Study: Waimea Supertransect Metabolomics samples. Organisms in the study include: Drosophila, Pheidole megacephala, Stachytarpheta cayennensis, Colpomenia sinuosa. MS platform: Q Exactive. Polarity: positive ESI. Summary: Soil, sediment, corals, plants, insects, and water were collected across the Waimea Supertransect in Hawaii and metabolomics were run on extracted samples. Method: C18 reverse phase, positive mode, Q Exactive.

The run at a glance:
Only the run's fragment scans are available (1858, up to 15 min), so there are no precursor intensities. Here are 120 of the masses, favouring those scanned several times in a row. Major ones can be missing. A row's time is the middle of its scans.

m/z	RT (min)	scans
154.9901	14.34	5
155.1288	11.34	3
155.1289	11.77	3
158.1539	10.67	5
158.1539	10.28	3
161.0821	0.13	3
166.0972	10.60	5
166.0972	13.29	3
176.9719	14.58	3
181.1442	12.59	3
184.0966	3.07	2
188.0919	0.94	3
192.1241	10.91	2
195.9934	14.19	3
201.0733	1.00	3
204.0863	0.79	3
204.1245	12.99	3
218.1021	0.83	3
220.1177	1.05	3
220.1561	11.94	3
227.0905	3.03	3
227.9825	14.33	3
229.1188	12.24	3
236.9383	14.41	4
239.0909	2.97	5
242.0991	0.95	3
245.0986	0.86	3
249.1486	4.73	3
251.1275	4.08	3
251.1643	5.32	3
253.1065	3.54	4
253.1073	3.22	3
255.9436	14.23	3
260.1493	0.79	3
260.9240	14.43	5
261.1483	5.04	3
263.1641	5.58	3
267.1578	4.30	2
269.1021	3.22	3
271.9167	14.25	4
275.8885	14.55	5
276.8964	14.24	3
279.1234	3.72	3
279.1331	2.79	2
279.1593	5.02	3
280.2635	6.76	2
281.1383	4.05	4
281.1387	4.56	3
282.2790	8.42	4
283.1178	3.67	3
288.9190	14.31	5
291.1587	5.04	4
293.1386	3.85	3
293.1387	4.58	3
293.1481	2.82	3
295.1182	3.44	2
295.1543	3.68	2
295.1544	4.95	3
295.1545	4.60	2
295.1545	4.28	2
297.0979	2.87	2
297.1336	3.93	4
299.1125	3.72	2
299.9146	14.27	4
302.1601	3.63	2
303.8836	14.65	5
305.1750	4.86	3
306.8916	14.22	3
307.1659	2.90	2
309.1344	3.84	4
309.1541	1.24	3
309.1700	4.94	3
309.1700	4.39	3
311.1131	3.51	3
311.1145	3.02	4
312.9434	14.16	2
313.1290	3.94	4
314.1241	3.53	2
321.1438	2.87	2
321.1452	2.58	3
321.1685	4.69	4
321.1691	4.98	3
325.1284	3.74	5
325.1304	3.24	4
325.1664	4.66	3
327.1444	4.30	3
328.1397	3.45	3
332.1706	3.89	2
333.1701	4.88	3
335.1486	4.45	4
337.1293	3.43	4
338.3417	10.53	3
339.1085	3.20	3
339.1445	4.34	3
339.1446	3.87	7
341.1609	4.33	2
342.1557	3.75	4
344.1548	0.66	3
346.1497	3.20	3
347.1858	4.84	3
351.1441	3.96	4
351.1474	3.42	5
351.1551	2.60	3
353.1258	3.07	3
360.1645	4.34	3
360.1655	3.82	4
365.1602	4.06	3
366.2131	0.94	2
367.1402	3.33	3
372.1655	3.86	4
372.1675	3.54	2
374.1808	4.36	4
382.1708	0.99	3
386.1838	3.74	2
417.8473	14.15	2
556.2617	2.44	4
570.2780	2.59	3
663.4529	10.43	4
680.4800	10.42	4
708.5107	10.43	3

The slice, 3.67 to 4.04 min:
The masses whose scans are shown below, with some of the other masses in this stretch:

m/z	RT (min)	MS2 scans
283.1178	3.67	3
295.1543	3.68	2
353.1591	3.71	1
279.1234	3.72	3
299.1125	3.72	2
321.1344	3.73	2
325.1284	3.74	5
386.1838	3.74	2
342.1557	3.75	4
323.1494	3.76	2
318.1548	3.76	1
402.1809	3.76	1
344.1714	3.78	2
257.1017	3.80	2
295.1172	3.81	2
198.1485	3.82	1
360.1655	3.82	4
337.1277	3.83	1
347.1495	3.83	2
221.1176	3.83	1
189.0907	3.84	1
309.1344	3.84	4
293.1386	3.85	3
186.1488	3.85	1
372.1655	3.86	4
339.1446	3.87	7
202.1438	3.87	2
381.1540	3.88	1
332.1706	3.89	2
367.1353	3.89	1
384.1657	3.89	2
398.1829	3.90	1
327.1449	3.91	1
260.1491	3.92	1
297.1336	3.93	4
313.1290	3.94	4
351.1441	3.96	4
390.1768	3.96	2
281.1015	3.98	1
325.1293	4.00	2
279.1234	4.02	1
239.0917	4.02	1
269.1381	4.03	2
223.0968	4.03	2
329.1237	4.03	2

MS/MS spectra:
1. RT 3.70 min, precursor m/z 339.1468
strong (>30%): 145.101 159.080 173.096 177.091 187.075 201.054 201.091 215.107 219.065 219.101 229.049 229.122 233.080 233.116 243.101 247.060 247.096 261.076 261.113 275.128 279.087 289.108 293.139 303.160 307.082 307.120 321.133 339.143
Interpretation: Reads as metal adduct ion. (p = 0.51)

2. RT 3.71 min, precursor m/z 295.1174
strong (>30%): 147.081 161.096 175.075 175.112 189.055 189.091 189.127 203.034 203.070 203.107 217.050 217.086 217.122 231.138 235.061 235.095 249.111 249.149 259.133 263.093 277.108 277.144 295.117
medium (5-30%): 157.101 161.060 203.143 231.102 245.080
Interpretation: Likely formula C15H18O6 ([M+H]+, ion C15H19O6+). This scan alone may not settle the call. (p = 0.75).
Possible structures for C15H18O6 [M+H]+ (probability):
  Merrilactone A, CC12OC3C4(C)C(=O)OCC4(C)C4(CC1O)OC(=O)CC324, p=16%
  something else, p=84%
Annotated peaks:
  147.081: C10H11O+ (C5H8O5 lost)
  157.101: C12H13+ (C3H6O6 lost)
  161.060: C10H9O2+ (C5H10O4 lost)
  161.096: C11H13O+ (C4H6O5 lost)
  175.075: C11H11O2+ (C4H8O4 lost)
  175.112: C12H15O+ (C3H4O5 lost)
  189.055: C11H9O3+ (C4H10O3 lost)
  189.091: C12H13O2+ (C3H6O4 lost)
  189.127: C13H17O+ (C2H2O5 lost)
  203.070: C12H11O3+ (C3H8O3 lost)
  203.107: C13H15O2+ (C2H4O4 lost)
  217.050: C12H9O4+
  217.086: C13H13O3+ (C2H6O3 lost)
  217.122: C14H17O2+ (CH2O4 lost)
  231.102: C14H15O3+ (CH2O2 + H2O lost)
  235.061: C12H11O5+ (C3H8O lost)
  245.080: C14H13O4+
  263.093: C14H15O5+ (CH4O lost)
  277.108: C15H17O5+ (H2O lost)
  295.117: C15H19O6+ (precursor)

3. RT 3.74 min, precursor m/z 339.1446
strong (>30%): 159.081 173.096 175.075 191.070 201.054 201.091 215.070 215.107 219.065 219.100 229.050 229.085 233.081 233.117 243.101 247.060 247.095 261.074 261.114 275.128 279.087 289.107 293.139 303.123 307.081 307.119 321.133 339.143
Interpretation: Reads as metal adduct ion. (p = 0.51)

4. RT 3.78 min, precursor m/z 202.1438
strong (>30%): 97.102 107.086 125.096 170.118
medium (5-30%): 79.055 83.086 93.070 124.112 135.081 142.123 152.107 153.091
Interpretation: Likely formula C10H19NO3 ([M+H]+, ion C10H20NO3+). (p = 0.99). Likely class: Fatty Acyls.
Possible structures for C10H19NO3 [M+H]+ (probability):
  methyl 9-amino-9-oxononanoate, COC(=O)CCCCCCCC(N)=O, p=42%
  10-amino-10-oxodecanoic acid, NC(=O)CCCCCCCCC(=O)O, p=3%
  8-amino-3,6-dimethyl-8-oxooctanoic acid, CC(CCC(C)CC(=O)O)CC(N)=O, p=3%
  something else, p=52%
Annotated peaks:
  79.055: C6H7+
  83.086: C6H11+ (C4H9NO3 lost)
  93.070: C7H9+
  97.102: C7H13+ (C3H7NO3 lost)
  107.086: C8H11+
  124.112: C8H14N+ (C2H6O3 lost)
  125.096: C8H13O+ (C2H7NO2 lost)
  135.081: C9H11O+
  142.123: C8H16NO+ (C2H4O2 lost)
  152.107: C9H14NO+
  153.091: C9H13O2+
  170.118: C9H16NO2+ (CH4O lost)

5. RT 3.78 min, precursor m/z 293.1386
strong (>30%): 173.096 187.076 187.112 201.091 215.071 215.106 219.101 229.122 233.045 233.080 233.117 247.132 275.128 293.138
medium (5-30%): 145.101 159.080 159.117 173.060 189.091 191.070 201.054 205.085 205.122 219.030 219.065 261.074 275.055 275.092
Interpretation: The ion is C16H21O5+. (p = 0.99).
Annotated peaks:
  145.101: C11H13+ (C5H8O5 lost)
  159.080: C11H11O+ (C5H10O4 lost)
  159.117: C12H15+ (C4H6O5 lost)
  173.060: C11H9O2+ (C5H12O3 lost)
  173.096: C12H13O+ (C4H8O4 lost)
  187.076: C12H11O2+ (C4H10O3 lost)
  187.112: C13H15O+ (C3H6O4 lost)
  189.091: C12H13O2+ (C4H8O3 lost)
  201.091: C13H13O2+ (C3H8O3 lost)
  205.085: C12H13O3+ (C4H8O2 lost)
  205.122: C13H17O2+ (C3H4O3 lost)
  215.071: C13H11O3+
  215.106: C14H15O2+ (C2H6O3 lost)
  219.065: C12H11O4+ (C4H10O lost)
  229.122: C15H17O2+ (CH2O2 + H2O lost)
  233.117: C14H17O3+ (C2H4O2 lost)
  247.132: C15H19O3+ (CH2O2 lost)
  275.128: C16H19O4+ (H2O lost)
  293.138: C16H21O5+ (precursor)

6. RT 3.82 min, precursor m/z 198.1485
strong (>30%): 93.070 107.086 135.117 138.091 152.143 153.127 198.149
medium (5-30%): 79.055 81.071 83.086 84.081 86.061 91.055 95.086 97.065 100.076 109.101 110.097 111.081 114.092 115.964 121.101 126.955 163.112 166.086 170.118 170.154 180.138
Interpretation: The ion is C11H20NO2+. (p = 0.99).
Annotated peaks:
  79.055: C6H7+ (C5H13NO2 lost)
  81.071: C6H9+ (C5H11NO2 lost)
  83.086: C6H11+ (C5H9NO2 lost)
  84.081: C5H10N+ (C6H10O2 lost)
  86.061: C4H8NO+ (C7H12O lost)
  91.055: C7H7+
  93.070: C7H9+ (C4H11NO2 lost)
  95.086: C7H11+ (C4H9NO2 lost)
  97.065: C6H9O+ (C5H11NO lost)
  100.076: C5H10NO+ (C6H10O lost)
  107.086: C8H11+ (C3H9NO2 lost)
  109.101: C8H13+ (C3H7NO2 lost)
  110.097: C7H12N+ (C4H8O2 lost)
  111.081: C7H11O+ (C4H9NO lost)
  114.092: C6H12NO+ (C5H8O lost)
  121.101: C9H13+ (C2H7NO2 lost)
  135.117: C10H15+ (CH5NO2 lost)
  138.091: C8H12NO+ (C3H8O lost)
  152.143: C10H18N+ (CH2O2 lost)
  153.127: C10H17O+ (CH3NO lost)
  163.112: C11H15O+ (H2O + NH3 lost)
  170.118: C9H16NO2+ (C2H4 lost)
  170.154: C10H20NO+ (CO lost)
  180.138: C11H18NO+ (H2O lost)
  198.149: C11H20NO2+ (precursor)

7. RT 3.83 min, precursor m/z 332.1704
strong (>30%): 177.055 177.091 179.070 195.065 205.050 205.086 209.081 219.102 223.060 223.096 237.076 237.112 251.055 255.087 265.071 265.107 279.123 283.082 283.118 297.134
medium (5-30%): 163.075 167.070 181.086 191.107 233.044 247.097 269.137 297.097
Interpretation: Likely formula C15H22O7 ([M+NH4]+, ion C15H26NO7+). (p = 0.98).
Annotated peaks:
  163.075: C10H11O2+
  167.070: C9H11O3+ (C6H15NO4 lost)
  177.055: C10H9O3+
  177.091: C11H13O2+
  179.070: C10H11O3+
  181.086: C10H13O3+ (C5H13NO4 lost)
  191.107: C12H15O2+
  205.086: C12H13O3+
  219.102: C13H15O3+
  223.096: C12H15O4+
  237.076: C12H13O5+
  237.112: C13H17O4+
  247.097: C14H15O4+
  255.087: C12H15O6+
  265.107: C14H17O5+
  279.123: C15H19O5+ (2 H2O + NH3 lost)
  283.118: C14H19O6+
  297.134: C15H21O6+ (H2O + NH3 lost)

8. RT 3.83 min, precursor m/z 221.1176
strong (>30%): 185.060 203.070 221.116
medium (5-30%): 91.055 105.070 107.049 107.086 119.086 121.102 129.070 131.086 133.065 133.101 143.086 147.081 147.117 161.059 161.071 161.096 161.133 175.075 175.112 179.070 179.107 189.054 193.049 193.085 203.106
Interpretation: Mass differences fit C2H6O to 175.075, C2H4O2 to 161.096. Low-mass fragments fit 161.133 C12H17+, 147.117 C11H15+, 143.086 C11H11+, 133.101 C10H13+, 131.086 C10H11+, 129.070 C10H9+, 121.102 C9H13+, 119.086 C9H11+, 107.086 C8H11+, 105.070 C8H9+, 91.055 C7H7+.

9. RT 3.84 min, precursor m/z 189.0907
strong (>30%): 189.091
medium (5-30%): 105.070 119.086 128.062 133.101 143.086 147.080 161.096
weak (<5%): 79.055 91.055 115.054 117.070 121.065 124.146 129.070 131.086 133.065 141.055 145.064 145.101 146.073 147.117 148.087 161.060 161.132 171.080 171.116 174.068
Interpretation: The ion is C12H13O2+. (p = 0.99).
Annotated peaks:
  79.055: C6H7+ (C6H6O2 lost)
  91.055: C7H7+ (C5H6O2 lost)
  105.070: C8H9+ (C4H4O2 lost)
  115.054: C9H7+ (C3H6O2 lost)
  117.070: C9H9+ (C3H4O2 lost)
  119.086: C9H11+ (C3H2O2 lost)
  121.065: C8H9O+ (C4H4O lost)
  128.062: C10H8+•
  129.070: C10H9+ (C2H4O2 lost)
  131.086: C10H11+ (C2H2O2 lost)
  133.065: C9H9O+ (C3H4O lost)
  133.101: C10H13+ (C2O2 lost)
  143.086: C11H11+ (CH2O2 lost)
  145.064: C10H9O+ (C2H4O lost)
  145.101: C11H13+ (CO2 lost)
  146.073: C10H10O+•
  147.080: C10H11O+ (C2H2O lost)
  161.060: C10H9O2+ (C2H4 lost)
  161.096: C11H13O+ (CO lost)
  171.080: C12H11O+ (H2O lost)
  189.091: C12H13O2+ (precursor)

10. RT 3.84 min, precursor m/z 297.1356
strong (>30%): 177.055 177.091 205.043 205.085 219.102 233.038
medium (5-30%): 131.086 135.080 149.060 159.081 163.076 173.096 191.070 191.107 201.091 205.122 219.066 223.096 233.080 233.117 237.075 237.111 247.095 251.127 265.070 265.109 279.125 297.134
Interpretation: Elutes with scan 7, and together they fit one molecule, C15H22O7, as [M+NH4]+ there and [M+H-H2O]+ here. So this ion is probably C15H21O6+.
Annotated peaks:
  131.086: C10H11+ (C5H10O6 lost)
  135.080: C9H11O+ (C6H10O5 lost)
  149.060: C9H9O2+ (C6H12O4 lost)
  159.081: C11H11O+ (C4H10O5 lost)
  163.076: C10H11O2+ (C5H10O4 lost)
  173.096: C12H13O+ (C3H8O5 lost)
  177.055: C10H9O3+ (C5H12O3 lost)
  177.091: C11H13O2+ (C4H8O4 lost)
  191.070: C11H11O3+ (C4H10O3 lost)
  191.107: C12H15O2+ (C3H6O4 lost)
  201.091: C13H13O2+
  205.122: C13H17O2+ (C2H4O4 lost)
  219.066: C12H11O4+
  219.102: C13H15O3+ (C2H6O3 lost)
  233.117: C14H17O3+ (CH2O2 + H2O lost)
  251.127: C14H19O4+ (CH2O2 lost)
  265.109: C14H17O5+ (CH4O lost)
  279.125: C15H19O5+ (H2O lost)
  297.134: C15H21O6+ (precursor)

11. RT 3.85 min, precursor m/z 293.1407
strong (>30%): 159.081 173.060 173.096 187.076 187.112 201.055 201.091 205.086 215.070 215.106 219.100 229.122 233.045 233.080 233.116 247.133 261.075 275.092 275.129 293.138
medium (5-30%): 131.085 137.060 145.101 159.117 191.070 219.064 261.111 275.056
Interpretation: Low-mass fragments fit 159.117 C12H15+, 145.101 C11H13+, 131.085 C10H11+.

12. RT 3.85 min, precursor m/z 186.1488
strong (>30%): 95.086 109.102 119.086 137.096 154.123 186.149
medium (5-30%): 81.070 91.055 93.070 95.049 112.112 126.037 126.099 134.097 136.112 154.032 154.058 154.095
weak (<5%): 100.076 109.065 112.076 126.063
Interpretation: The ion is C10H20NO2+. (p = 1.00).
Annotated peaks:
  81.070: C6H9+ (C4H11NO2 lost)
  91.055: C7H7+
  93.070: C7H9+
  95.049: C6H7O+
  95.086: C7H11+ (C3H9NO2 lost)
  100.076: C5H10NO+ (C5H10O lost)
  109.065: C7H9O+
  109.102: C8H13+ (C2H7NO2 lost)
  112.076: C6H10NO+ (C4H10O lost)
  112.112: C7H14N+ (C3H6O2 lost)
  119.086: C9H11+
  134.097: C9H12N+
  136.112: C9H14N+
  137.096: C9H13O+
  154.123: C9H16NO+ (CH4O lost)
  186.149: C10H20NO2+ (precursor)

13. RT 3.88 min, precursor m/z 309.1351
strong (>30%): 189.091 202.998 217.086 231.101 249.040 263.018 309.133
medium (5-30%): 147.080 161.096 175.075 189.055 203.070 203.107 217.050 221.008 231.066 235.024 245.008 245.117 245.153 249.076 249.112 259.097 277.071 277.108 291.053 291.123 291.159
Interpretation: Tentative composition C16H21O6+. This scan alone may not settle the call. (p = 0.68).
Annotated peaks:
  147.080: C10H11O+ (C6H10O5 lost)
  161.096: C11H13O+ (C5H8O5 lost)
  175.075: C11H11O2+ (C5H10O4 lost)
  189.055: C11H9O3+ (C5H12O3 lost)
  189.091: C12H13O2+ (C4H8O4 lost)
  203.070: C12H11O3+ (C4H10O3 lost)
  203.107: C13H15O2+ (C3H6O4 lost)
  217.086: C13H13O3+ (C3H8O3 lost)
  231.066: C13H11O4+
  231.101: C14H15O3+ (C2H6O3 lost)
  245.117: C15H17O3+ (CH2O2 + H2O lost)
  249.076: C13H13O5+ (C3H8O lost)
  249.112: C14H17O4+ (C2H4O2 lost)
  259.097: C15H15O4+
  277.108: C15H17O5+ (CH4O lost)
  291.123: C16H19O5+ (H2O lost)
  309.133: C16H21O6+ (precursor)

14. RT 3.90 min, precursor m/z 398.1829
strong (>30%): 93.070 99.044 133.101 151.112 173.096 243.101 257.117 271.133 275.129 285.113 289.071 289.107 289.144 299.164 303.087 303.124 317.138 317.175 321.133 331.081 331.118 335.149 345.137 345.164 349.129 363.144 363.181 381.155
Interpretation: Likely formula C19H24O8 ([M+NH4]+, ion C19H28NO8+). (p = 0.94).
Annotated peaks:
  93.070: C7H9+
  99.044: C5H7O2+
  133.101: C10H13+
  151.112: C10H15O+
  173.096: C12H13O+
  257.117: C16H17O3+
  271.133: C17H19O3+
  275.129: C16H19O4+ (C3H9NO4 lost)
  285.113: C17H17O4+
  289.107: C16H17O5+
  289.144: C17H21O4+ (C2H7NO4 lost)
  303.087: C16H15O6+
  303.124: C17H19O5+
  317.138: C18H21O5+
  321.133: C17H21O6+ (C2H7NO2 lost)
  331.118: C18H19O6+
  335.149: C18H23O6+ (CH5NO2 lost)
  349.129: C18H21O7+
  363.144: C19H23O7+ (H2O + NH3 lost)
  381.155: C19H25O8+ (NH3 lost)

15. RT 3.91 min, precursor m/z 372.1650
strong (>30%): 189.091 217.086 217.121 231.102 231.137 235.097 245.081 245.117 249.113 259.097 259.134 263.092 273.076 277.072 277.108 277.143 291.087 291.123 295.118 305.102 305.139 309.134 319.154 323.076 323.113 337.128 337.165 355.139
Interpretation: Likely formula C17H22O8 ([M+NH4]+, ion C17H26NO8+). (p = 0.96).
Annotated peaks:
  189.091: C12H13O2+ (C5H13NO6 lost)
  231.102: C14H15O3+
  231.137: C15H19O2+ (C2H7NO6 lost)
  235.097: C13H15O4+ (C4H11NO4 lost)
  245.081: C14H13O4+
  245.117: C15H17O3+
  249.113: C14H17O4+ (C3H9NO4 lost)
  259.097: C15H15O4+
  259.134: C16H19O3+
  263.092: C14H15O5+
  273.076: C15H13O5+
  277.072: C14H13O6+
  277.108: C15H17O5+
  277.143: C16H21O4+ (CH5NO4 lost)
  291.087: C15H15O6+
  291.123: C16H19O5+
  295.118: C15H19O6+ (C2H7NO2 lost)
  305.102: C16H17O6+
  309.134: C16H21O6+ (CH5NO2 lost)
  323.113: C16H19O7+
  337.128: C17H21O7+ (H2O + NH3 lost)
  355.139: C17H23O8+ (NH3 lost)

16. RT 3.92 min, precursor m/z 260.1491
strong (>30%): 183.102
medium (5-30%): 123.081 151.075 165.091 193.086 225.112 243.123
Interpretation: The ion is C12H22NO5+. (p = 1.00).
Annotated peaks:
  123.081: C8H11O+ (C4H11NO4 lost)
  151.075: C9H11O2+
  165.091: C10H13O2+
  183.102: C10H15O3+ (C2H7NO2 lost)
  193.086: C11H13O3+
  225.112: C12H17O4+ (H2O + NH3 lost)
  243.123: C12H19O5+ (NH3 lost)

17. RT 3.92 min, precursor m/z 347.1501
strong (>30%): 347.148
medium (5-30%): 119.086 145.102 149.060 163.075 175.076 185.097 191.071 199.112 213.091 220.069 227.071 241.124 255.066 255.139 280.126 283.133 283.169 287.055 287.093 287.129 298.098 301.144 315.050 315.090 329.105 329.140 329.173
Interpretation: Tentative composition C19H23O6+. This scan alone may not settle the call. (p = 0.81).
Annotated peaks:
  119.086: C9H11+
  145.102: C11H13+
  149.060: C9H9O2+ (C10H14O4 lost)
  163.075: C10H11O2+ (C9H12O4 lost)
  175.076: C11H11O2+ (C8H12O4 lost)
  185.097: C13H13O+ (C6H10O5 lost)
  191.071: C11H11O3+ (C8H12O3 lost)
  199.112: C14H15O+ (C5H8O5 lost)
  213.091: C14H13O2+ (C5H10O4 lost)
  227.071: C14H11O3+ (C5H12O3 lost)
  241.124: C16H17O2+ (C3H6O4 lost)
  255.139: C17H19O2+ (C2H4O4 lost)
  283.133: C18H19O3+ (CH2O2 + H2O lost)
  287.093: C16H15O5+ (C3H8O lost)
  287.129: C17H19O4+ (C2H4O2 lost)
  301.144: C18H21O4+ (CH2O2 lost)
  329.140: C19H21O5+ (H2O lost)
  347.148: C19H23O6+ (precursor)

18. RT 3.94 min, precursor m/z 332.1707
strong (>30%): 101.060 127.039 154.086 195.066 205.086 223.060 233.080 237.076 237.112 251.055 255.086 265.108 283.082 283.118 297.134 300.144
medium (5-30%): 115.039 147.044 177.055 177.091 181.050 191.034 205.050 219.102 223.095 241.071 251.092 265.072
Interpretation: The ion is C15H26NO7+. (p = 0.98).
Annotated peaks:
  101.060: C5H9O2+
  115.039: C5H7O3+
  127.039: C6H7O3+
  147.044: C9H7O2+
  154.086: C8H12NO2+ (C7H14O5 lost)
  177.055: C10H9O3+
  177.091: C11H13O2+
  181.050: C9H9O4+
  205.086: C12H13O3+
  219.102: C13H15O3+
  233.080: C13H13O4+
  237.076: C12H13O5+
  237.112: C13H17O4+
  251.092: C13H15O5+
  255.086: C12H15O6+
  265.108: C14H17O5+
  283.118: C14H19O6+
  297.134: C15H21O6+ (H2O + NH3 lost)
  300.144: C14H22NO6+ (CH4O lost)

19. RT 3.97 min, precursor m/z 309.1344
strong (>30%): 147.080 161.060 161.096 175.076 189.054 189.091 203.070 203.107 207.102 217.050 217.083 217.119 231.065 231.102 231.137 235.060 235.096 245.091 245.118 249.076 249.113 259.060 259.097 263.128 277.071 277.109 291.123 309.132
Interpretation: Mass differences fit CH4O to 277.109. Tentative formulas, best first: C16H21O6+ 0.70. If right, neutral C16H20O6, [M+H]+. Under C16H21O6+: assigned ions: 291.123 C16H19O5+, 277.109 C15H17O5+, 263.128 C15H19O4+, 259.097 C15H15O4+, 249.113 C14H17O4+, 249.076 C13H13O5+, 245.118 C15H17O3+, 235.096 C13H15O4+, 235.060 C12H11O5+, 231.102 C14H15O3+, 231.065 C13H11O4+, 207.102 C12H15O3+, 203.107 C13H15O2+, 203.070 C12H11O3+, 189.091 C12H13O2+, 189.054 C11H9O3+, 175.076 C11H11O2+, 161.096 C11H13O+, 161.060 C10H9O2+, 147.080 C10H11O+.

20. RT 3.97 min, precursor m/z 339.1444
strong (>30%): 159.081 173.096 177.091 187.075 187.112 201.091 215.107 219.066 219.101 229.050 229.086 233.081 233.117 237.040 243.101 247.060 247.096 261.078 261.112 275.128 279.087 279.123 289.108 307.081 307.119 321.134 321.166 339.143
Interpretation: Likely formula C17H22O7 ([M+H]+, ion C17H23O7+). (p = 0.84).
Annotated peaks:
  159.081: C11H11O+ (C6H12O6 lost)
  173.096: C12H13O+ (C5H10O6 lost)
  177.091: C11H13O2+ (C6H10O5 lost)
  187.075: C12H11O2+ (C5H12O5 lost)
  187.112: C13H15O+ (C4H8O6 lost)
  201.091: C13H13O2+ (C4H10O5 lost)
  215.107: C14H15O2+ (C3H8O5 lost)
  219.066: C12H11O4+ (C5H12O3 lost)
  219.101: C13H15O3+ (C4H8O4 lost)
  229.086: C14H13O3+
  233.081: C13H13O4+ (C4H10O3 lost)
  237.040: C11H9O6+ (C6H14O lost)
  243.101: C15H15O3+
  247.096: C14H15O4+ (C3H8O3 lost)
  261.078: C14H13O5+
  261.112: C15H17O4+ (C2H6O3 lost)
  275.128: C16H19O4+ (CH2O2 + H2O lost)
  279.087: C14H15O6+ (C3H8O lost)
  279.123: C15H19O5+ (C2H4O2 lost)
  289.108: C16H17O5+
  307.119: C16H19O6+ (CH4O lost)
  321.134: C17H21O6+ (H2O lost)
  339.143: C17H23O7+ (precursor)

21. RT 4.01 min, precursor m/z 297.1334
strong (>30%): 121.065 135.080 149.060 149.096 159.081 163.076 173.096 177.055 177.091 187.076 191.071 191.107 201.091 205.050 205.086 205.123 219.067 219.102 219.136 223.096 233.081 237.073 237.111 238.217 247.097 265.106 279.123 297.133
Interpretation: Appears at about the same time as scan 7, and together they fit one molecule, C15H22O7, as [M+NH4]+ there and [M+H-H2O]+ here. That would make the ion C15H21O6+.
Annotated peaks:
  121.065: C8H9O+ (C7H12O5 lost)
  135.080: C9H11O+ (C6H10O5 lost)
  149.060: C9H9O2+ (C6H12O4 lost)
  149.096: C10H13O+ (C5H8O5 lost)
  159.081: C11H11O+ (C4H10O5 lost)
  163.076: C10H11O2+ (C5H10O4 lost)
  173.096: C12H13O+ (C3H8O5 lost)
  177.055: C10H9O3+ (C5H12O3 lost)
  177.091: C11H13O2+ (C4H8O4 lost)
  187.076: C12H11O2+
  191.071: C11H11O3+ (C4H10O3 lost)
  191.107: C12H15O2+ (C3H6O4 lost)
  201.091: C13H13O2+
  205.086: C12H13O3+ (C3H8O3 lost)
  205.123: C13H17O2+ (C2H4O4 lost)
  219.067: C12H11O4+
  219.102: C13H15O3+ (C2H6O3 lost)
  223.096: C12H15O4+ (C3H6O2 lost)
  233.081: C13H13O4+
  247.097: C14H15O4+
  279.123: C15H19O5+ (H2O lost)
  297.133: C15H21O6+ (precursor)

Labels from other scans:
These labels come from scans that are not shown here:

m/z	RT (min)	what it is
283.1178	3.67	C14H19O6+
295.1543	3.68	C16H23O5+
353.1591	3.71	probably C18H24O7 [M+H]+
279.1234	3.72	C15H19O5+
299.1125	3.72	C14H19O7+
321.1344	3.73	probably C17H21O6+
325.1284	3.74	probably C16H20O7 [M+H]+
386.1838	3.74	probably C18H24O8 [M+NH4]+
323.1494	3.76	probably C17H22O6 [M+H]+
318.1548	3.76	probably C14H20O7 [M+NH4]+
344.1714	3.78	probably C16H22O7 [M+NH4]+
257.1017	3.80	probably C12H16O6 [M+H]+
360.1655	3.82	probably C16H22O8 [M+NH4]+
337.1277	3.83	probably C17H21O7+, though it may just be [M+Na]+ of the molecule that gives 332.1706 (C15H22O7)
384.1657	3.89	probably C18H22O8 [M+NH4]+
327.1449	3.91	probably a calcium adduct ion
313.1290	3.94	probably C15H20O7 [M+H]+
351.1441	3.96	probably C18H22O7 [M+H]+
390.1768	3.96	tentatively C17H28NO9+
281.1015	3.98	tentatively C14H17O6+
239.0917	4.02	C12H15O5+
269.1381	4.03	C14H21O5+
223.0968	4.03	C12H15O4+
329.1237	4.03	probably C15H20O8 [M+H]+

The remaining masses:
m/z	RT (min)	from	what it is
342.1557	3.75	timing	probably [M+NH4]+ of the molecule that gives 325.1284 (C16H20O7)
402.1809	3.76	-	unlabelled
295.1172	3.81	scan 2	probably C15H18O6 [M+H]+
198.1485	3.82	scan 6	C11H20NO2+
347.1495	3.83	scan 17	tentatively C19H23O6+
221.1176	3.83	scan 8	unlabelled
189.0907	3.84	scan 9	C12H13O2+
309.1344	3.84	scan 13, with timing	probably [M+H-H2O]+ of the molecule that gives 344.1714 (C16H22O7)
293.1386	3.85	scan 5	C16H21O5+
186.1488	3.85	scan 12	C10H20NO2+
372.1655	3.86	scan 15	probably C17H22O8 [M+NH4]+
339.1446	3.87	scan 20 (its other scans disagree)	probably C17H22O7 [M+H]+
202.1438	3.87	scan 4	probably C10H19NO3 [M+H]+
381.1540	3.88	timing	probably [M+H]+ of the molecule that gives 398.1829 (C19H24O8)
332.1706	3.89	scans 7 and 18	probably C15H22O7 [M+NH4]+
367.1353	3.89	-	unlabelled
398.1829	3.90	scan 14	probably C19H24O8 [M+NH4]+
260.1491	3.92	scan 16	C12H22NO5+
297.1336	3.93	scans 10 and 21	probably C15H20O6 [M+H]+
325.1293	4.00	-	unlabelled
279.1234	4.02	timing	probably [M+H-H2O]+ of the molecule that gives 297.1336 (C15H20O6)

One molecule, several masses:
- At 3.74 min, 2 masses probably come from one molecule, C16H20O7: 325.1284 [M+H]+ and 342.1557 [M+NH4]+.
- At 3.78 min, 2 masses probably come from one molecule, C16H22O7: 344.1714 [M+NH4]+ and 309.1344 [M+H-H2O]+.
- At 3.90 min, 2 masses probably come from one molecule, C19H24O8: 398.1829 [M+NH4]+ and 381.1540 [M+H]+.
- At 3.93 min, 2 masses probably come from one molecule, C15H20O6: 297.1336 [M+H]+ and 279.1234 [M+H-H2O]+.